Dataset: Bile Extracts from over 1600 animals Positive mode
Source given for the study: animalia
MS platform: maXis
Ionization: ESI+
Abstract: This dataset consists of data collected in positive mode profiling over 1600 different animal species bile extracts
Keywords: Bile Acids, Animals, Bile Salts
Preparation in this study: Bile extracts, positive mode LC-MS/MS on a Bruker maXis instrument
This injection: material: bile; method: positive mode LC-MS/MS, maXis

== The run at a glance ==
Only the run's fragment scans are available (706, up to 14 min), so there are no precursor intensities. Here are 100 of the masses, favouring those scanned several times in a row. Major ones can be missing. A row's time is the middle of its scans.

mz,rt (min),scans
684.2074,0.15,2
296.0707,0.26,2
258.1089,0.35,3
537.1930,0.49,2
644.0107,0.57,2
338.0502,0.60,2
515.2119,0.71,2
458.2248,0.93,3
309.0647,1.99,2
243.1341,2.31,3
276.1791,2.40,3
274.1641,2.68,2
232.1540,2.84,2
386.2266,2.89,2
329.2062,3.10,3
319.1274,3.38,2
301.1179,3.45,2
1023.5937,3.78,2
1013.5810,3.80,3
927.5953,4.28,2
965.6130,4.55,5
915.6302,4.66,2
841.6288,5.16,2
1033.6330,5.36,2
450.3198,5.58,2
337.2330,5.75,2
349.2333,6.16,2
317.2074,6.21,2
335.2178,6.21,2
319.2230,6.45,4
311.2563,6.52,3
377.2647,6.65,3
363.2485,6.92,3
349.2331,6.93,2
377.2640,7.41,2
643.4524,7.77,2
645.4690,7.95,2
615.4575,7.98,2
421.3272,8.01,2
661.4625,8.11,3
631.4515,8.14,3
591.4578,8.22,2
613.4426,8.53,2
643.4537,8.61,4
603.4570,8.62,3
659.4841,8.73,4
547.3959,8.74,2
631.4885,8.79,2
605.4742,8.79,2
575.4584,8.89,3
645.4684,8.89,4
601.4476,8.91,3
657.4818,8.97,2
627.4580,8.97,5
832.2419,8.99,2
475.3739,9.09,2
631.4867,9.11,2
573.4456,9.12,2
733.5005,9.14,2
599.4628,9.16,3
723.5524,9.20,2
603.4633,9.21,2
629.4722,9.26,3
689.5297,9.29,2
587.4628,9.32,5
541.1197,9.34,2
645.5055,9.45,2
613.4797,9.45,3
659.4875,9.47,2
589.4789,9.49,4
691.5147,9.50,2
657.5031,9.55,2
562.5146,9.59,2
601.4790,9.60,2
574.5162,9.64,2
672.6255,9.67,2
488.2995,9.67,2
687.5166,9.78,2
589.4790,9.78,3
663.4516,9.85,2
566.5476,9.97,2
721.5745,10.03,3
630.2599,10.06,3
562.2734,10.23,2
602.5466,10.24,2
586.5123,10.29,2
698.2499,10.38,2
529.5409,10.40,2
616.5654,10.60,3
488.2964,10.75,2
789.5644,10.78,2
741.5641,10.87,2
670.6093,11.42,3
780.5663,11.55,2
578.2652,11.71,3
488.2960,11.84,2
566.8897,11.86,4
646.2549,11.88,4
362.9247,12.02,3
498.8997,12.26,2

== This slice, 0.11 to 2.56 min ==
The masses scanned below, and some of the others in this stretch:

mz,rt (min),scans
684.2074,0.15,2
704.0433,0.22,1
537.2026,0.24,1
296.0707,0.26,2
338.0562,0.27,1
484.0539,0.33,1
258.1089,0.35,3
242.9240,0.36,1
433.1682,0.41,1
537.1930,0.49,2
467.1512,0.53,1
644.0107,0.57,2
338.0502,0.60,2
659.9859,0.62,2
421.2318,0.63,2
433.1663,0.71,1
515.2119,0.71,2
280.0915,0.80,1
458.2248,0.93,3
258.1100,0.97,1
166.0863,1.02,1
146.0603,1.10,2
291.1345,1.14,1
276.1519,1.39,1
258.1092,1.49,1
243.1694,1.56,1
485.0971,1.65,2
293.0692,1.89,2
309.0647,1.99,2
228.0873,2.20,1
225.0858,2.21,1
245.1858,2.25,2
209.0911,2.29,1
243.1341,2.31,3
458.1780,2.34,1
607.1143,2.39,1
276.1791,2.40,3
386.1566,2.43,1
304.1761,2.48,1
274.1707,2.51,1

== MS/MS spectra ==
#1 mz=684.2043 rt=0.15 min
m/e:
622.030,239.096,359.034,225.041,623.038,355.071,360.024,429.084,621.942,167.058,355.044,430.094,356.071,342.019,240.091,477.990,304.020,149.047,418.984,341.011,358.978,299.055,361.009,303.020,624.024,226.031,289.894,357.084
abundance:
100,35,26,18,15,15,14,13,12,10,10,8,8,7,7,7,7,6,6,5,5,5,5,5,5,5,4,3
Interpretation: Reads as siloxane background ion. A better scan would help confirm this. Confidence 0.93.

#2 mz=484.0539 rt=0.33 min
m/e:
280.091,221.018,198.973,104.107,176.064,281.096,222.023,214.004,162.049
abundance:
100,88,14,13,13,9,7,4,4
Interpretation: Best ion formula, uncertain: C23H19ClN3O3S2+. Confidence 0.52.
Peak assignments:
- 198.973 = C7H4ClN2OS+

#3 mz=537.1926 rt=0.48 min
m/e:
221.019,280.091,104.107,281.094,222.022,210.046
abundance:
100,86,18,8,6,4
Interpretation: Composition C16H40N2NaO12P2+; not identified further. Confidence 0.97.
Peak assignments:
- 104.107 = C5H14NO+
- 280.091 = C8H20NNaO6P+

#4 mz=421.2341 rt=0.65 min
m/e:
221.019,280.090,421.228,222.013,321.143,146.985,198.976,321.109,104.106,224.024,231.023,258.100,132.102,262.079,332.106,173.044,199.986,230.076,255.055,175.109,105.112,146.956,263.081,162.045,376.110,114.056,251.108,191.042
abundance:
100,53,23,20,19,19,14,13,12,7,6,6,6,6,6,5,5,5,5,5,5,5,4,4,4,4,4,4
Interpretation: Tentatively Tri(butoxyethyl)phosphate, CCCCOCCOP(=O)(OCCOCCCC)OCCOCCCC (C18H39O7P, [M+Na]+). Confidence 0.53. Likely class: Organic phosphoric acids and derivatives. A better scan would help confirm this.
Peak assignments:
- 146.985 = C4H4O4P+
- 321.109 = C11H23NaO7P+ (C7H16 lost)
- 321.143 = C12H27NaO6P+ (C6H12O lost)
- 421.228 = C18H39NaO7P+ precursor
Chance of each structure for C18H39O7P [M+Na]+:
- Tri(butoxyethyl)phosphate, CCCCOCCOP(=O)(OCCOCCCC)OCCOCCCC 59%
- other 41%

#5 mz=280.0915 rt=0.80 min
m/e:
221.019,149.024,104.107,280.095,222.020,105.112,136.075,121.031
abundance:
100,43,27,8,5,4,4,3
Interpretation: Glycero-3-phosphocholine, C[N+](C)(C)CCOP(=O)([O-])OCC(O)CO or a close isomer (C8H20NO6P, [M+Na]+). Confidence 0.91.
Peak assignments:
- 104.107 = C5H14NO+ (C3H6NaO5P lost)
- 221.019 = C5H11NaO6P+ (C3H9N lost)
- 280.095 = C8H20NNaO6P+ precursor
Chance of each structure for C8H20NO6P [M+Na]+:
- Glycero-3-phosphocholine, C[N+](C)(C)CCOP(=O)([O-])OCC(O)CO 45%
- other 55%

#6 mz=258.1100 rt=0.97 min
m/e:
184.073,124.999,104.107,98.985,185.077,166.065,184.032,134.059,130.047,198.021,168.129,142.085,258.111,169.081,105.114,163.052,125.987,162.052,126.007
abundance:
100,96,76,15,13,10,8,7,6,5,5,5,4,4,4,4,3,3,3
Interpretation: Composition C8H21NO6P+; not identified further. Confidence 1.00. Likely class: Glycerophospholipids.
Peak assignments:
- 98.985 = H4O4P+ (C8H17NO2 lost)
- 104.107 = C5H14NO+ (C3H7O5P lost)
- 124.999 = C2H6O4P+ (C6H15NO2 lost)
- 134.059 = C8H8NO+
- 142.085 = C7H12NO2+
- 184.073 = C5H15NO4P+ (C3H6O2 lost)
- 258.111 = C8H21NO6P+ precursor

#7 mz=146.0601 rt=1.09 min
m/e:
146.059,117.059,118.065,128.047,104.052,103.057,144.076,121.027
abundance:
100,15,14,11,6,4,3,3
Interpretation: Composition C9H8NO+; not identified further. A better scan would help confirm this.

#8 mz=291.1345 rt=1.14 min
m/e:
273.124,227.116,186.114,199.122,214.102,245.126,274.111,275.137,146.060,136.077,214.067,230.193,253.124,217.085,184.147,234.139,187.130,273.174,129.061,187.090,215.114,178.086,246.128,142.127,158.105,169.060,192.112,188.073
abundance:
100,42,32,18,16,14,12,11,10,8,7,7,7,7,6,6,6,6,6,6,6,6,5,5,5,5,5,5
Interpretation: Best ion formula, uncertain: C15H19N2O4+. Confidence 0.54.
Peak assignments:
- 146.060 = C9H8NO+ (C6H11NO3 lost)
- 169.060 = C7H9N2O3+ (C8H10O lost)
- 178.086 = C10H12NO2+ (C5H7NO2 lost)
- 199.122 = C13H15N2+ (C2H4O4 lost)
- 217.085 = C13H13O3+ (C2H6N2O lost)
- 227.116 = C14H15N2O+ (CH2O2 + H2O lost)
- 245.126 = C14H17N2O2+ (CH2O2 lost)
- 273.124 = C15H17N2O3+ (H2O lost)

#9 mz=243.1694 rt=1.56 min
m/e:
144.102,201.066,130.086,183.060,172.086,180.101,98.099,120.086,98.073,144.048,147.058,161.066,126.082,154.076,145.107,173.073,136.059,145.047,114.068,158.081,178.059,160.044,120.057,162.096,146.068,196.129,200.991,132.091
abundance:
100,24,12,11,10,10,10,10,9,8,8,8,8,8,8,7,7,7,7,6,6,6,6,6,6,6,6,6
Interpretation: Best ion formula, uncertain: C12H23N2O3+. Confidence 0.53.
Peak assignments:
- 130.086 = C6H12NO2+ (C6H11NO lost)
- 144.102 = C7H14NO2+ (C5H9NO lost)
- 158.081 = C7H12NO3+ (C5H11N lost)
- 180.101 = C10H14NO2+

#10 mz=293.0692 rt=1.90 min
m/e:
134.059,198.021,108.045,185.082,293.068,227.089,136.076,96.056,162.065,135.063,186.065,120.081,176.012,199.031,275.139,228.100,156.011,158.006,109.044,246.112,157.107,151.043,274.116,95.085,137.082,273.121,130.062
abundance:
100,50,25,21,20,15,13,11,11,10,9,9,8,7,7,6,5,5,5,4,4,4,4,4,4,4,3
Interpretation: C12H12N4O3S, [M+H]+: N4-Acetylsulfadiazine or an isomer (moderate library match). CC(=O)Nc1ccc(S(=O)(=O)Nc2ncccn2)cc1.
Peak assignments:
- 96.056 = C4H6N3+ (C8H7NO3S lost)
- 108.045 = C6H6NO+ (C6H7N3O2S lost)
- 134.059 = C8H8NO+ (C4H5N3O2S lost)
- 136.076 = C8H10NO+ (C4H3N3O2S lost)
- 156.011 = C6H6NO2S+ (C6H7N3O lost)
- 185.082 = C10H9N4+ (C2H4O3S lost)
- 198.021 = C8H8NO3S+ (C4H5N3 lost)
- 293.068 = C12H13N4O3S+ precursor

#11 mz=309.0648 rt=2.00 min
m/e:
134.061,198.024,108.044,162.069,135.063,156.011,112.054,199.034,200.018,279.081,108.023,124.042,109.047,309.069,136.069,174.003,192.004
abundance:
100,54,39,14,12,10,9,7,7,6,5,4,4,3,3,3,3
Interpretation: Likely formula C12H12N4O4S ([M+H]+, ion C12H13N4O4S+). Confidence 0.94.
Peak assignments:
- 108.044 = C6H6NO+
- 134.061 = C8H8NO+ (C4H5N3O3S lost)
- 156.011 = C6H6NO2S+ (C6H7N3O2 lost)
- 199.034 = C11H7N2S+ (CH6N2O4 lost)
- 309.069 = C12H13N4O4S+ precursor
Chance of each structure for C12H12N4O4S [M+H]+:
- N-[4-[(6-oxo-1H-pyrimidin-4-yl)sulfamoyl]phenyl]acetamide, CC(=O)Nc1ccc(S(=O)(=O)Nc2cc(=O)[nH]cn2)cc1 23%
- N-[4-[(5-hydroxypyrimidin-2-yl)sulfamoyl]phenyl]acetamide, CC(=O)Nc1ccc(S(=O)(=O)Nc2ncc(O)cn2)cc1 19%
- N-[4-[(2-oxo-1H-pyrimidin-6-yl)sulfamoyl]phenyl]acetamide, CC(=O)Nc1ccc(S(=O)(=O)Nc2ccnc(=O)[nH]2)cc1 18%
- other 40%

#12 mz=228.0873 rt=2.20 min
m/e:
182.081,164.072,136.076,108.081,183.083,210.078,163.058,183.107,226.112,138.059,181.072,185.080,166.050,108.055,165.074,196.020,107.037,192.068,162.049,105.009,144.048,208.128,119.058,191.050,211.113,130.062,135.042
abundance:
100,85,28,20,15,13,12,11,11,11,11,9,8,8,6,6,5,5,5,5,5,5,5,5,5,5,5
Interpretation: Best ion formula, uncertain: C10H14NO5+. Confidence 0.55.
Peak assignments:
- 108.081 = C7H10N+ (C3H4O5 lost)
- 136.076 = C8H10NO+ (C2H4O4 lost)
- 166.050 = C8H8NO3+ (C2H6O2 lost)
- 182.081 = C9H12NO3+ (CH2O2 lost)
- 185.080 = C9H13O4+ (HNCO lost)

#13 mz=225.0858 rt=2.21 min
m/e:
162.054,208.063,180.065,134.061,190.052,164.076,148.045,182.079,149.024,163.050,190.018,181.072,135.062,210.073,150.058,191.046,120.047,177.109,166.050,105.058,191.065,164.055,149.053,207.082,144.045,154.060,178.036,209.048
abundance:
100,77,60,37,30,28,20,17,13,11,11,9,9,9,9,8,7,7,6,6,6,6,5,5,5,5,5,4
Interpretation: Best ion formula, uncertain: C10H13N2O4+. A better scan would help confirm this.

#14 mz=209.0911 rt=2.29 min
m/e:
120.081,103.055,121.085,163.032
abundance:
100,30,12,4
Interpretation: Likely formula C10H12N2O3 ([M+H]+, ion C10H13N2O3+). Confidence 0.96.
Peak assignments:
- 103.055 = C8H7+ (C2H6N2O3 lost)
- 120.081 = C8H10N+ (C2H3NO3 lost)
Chance of each structure for C10H12N2O3 [M+H]+:
- N-carbamoylphenylalanine, NC(=O)NC(Cc1ccccc1)C(=O)O 46%
- other 54%

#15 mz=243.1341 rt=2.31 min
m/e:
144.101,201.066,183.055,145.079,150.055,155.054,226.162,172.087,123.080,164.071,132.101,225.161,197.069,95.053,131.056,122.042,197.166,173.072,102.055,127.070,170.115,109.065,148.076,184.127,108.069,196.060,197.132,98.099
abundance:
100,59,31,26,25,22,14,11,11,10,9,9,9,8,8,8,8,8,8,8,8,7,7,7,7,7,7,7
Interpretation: Low-mass fragments fit 102.055 C4H8NO2+.

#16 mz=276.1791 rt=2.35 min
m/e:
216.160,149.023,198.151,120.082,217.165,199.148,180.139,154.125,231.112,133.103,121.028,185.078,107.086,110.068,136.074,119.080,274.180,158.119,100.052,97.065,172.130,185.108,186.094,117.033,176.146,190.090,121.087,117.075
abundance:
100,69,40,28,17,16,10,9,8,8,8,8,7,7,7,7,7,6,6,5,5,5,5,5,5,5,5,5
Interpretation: Mass differences fit C2H4O2 to 216.160. Low-mass fragments fit 107.086 C8H11+.

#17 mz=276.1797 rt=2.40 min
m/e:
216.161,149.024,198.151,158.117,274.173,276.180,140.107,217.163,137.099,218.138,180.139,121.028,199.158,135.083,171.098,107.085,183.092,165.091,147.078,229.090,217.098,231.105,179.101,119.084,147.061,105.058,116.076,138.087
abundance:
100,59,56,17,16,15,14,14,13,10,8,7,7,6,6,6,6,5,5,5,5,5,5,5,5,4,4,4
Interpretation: Best ion formula, uncertain: C13H26NO5+.

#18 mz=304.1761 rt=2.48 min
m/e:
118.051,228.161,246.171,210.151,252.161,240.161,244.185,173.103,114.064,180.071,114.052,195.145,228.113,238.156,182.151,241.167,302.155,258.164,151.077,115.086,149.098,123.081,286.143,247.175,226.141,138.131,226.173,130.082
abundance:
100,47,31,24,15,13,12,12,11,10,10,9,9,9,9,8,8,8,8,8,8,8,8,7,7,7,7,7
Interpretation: Mass differences fit CH2O2 + H2O to 240.161. Low-mass fragments fit 115.086 C5H11N2O+. Tentative formulas, best first: C14H26NO6+ 0.11.

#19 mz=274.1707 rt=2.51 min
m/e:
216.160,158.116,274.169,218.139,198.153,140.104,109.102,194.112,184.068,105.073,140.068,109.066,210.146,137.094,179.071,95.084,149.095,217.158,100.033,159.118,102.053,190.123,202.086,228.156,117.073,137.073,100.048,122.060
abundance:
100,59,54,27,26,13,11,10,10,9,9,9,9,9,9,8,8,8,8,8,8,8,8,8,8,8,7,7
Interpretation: Low-mass fragments fit 109.102 C8H13+, 109.066 C7H9O+.

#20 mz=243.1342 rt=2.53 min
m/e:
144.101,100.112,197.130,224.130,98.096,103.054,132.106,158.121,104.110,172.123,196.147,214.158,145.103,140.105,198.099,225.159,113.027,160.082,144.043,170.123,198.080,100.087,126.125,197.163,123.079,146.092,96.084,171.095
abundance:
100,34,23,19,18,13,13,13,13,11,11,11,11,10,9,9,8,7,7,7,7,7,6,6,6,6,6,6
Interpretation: Best ion formula, uncertain: C11H19N2O4+. A better scan would help confirm this. Confidence 0.61.
Peak assignments:
- 98.096 = C6H12N+ (C5H7NO4 lost)
- 100.112 = C6H14N+ (C5H5NO4 lost)
- 103.054 = C8H7+
- 123.079 = C8H11O+ (C3H8N2O3 lost)
- 144.043 = C9H6NO+
- 144.101 = C7H14NO2+ (C4H5NO2 lost)
- 197.130 = C10H17N2O2+ (CH2O2 lost)

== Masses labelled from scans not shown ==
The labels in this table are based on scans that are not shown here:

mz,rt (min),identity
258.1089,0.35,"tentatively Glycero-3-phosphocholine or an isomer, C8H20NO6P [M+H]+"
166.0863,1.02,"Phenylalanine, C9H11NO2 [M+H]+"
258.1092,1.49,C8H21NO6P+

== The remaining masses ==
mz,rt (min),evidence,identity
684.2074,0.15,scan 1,probably a siloxane background ion
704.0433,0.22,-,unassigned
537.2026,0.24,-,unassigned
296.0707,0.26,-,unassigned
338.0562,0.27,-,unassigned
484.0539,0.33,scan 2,tentatively C23H19ClN3O3S2+
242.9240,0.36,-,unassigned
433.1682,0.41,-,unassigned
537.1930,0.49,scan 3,C16H40N2NaO12P2+
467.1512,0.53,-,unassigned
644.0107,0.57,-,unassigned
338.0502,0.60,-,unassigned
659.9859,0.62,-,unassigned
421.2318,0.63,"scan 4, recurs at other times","tentatively Tri(butoxyethyl)phosphate, C18H39O7P [M+Na]+, usually a lab contaminant (perhaps background, or a peak's tail)"
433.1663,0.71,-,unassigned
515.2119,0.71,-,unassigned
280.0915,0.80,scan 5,"Glycero-3-phosphocholine or an isomer, C8H20NO6P [M+Na]+"
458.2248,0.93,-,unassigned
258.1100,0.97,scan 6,C8H21NO6P+
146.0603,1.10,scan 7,probably C9H8NO+
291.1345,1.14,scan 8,tentatively C15H19N2O4+
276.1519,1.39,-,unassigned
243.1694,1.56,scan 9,tentatively C12H23N2O3+
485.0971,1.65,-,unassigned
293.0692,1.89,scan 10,"tentatively N4-Acetylsulfadiazine or an isomer, C12H12N4O3S [M+H]+"
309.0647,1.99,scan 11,probably C12H12N4O4S [M+H]+
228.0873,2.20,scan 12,tentatively C10H14NO5+
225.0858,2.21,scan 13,tentatively C10H13N2O4+
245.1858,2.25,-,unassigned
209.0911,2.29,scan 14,probably C10H12N2O3 [M+H]+
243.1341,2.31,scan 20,tentatively C11H19N2O4+
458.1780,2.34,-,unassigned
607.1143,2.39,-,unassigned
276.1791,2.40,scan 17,tentatively C13H26NO5+
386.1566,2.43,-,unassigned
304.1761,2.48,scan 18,unassigned
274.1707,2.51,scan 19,unassigned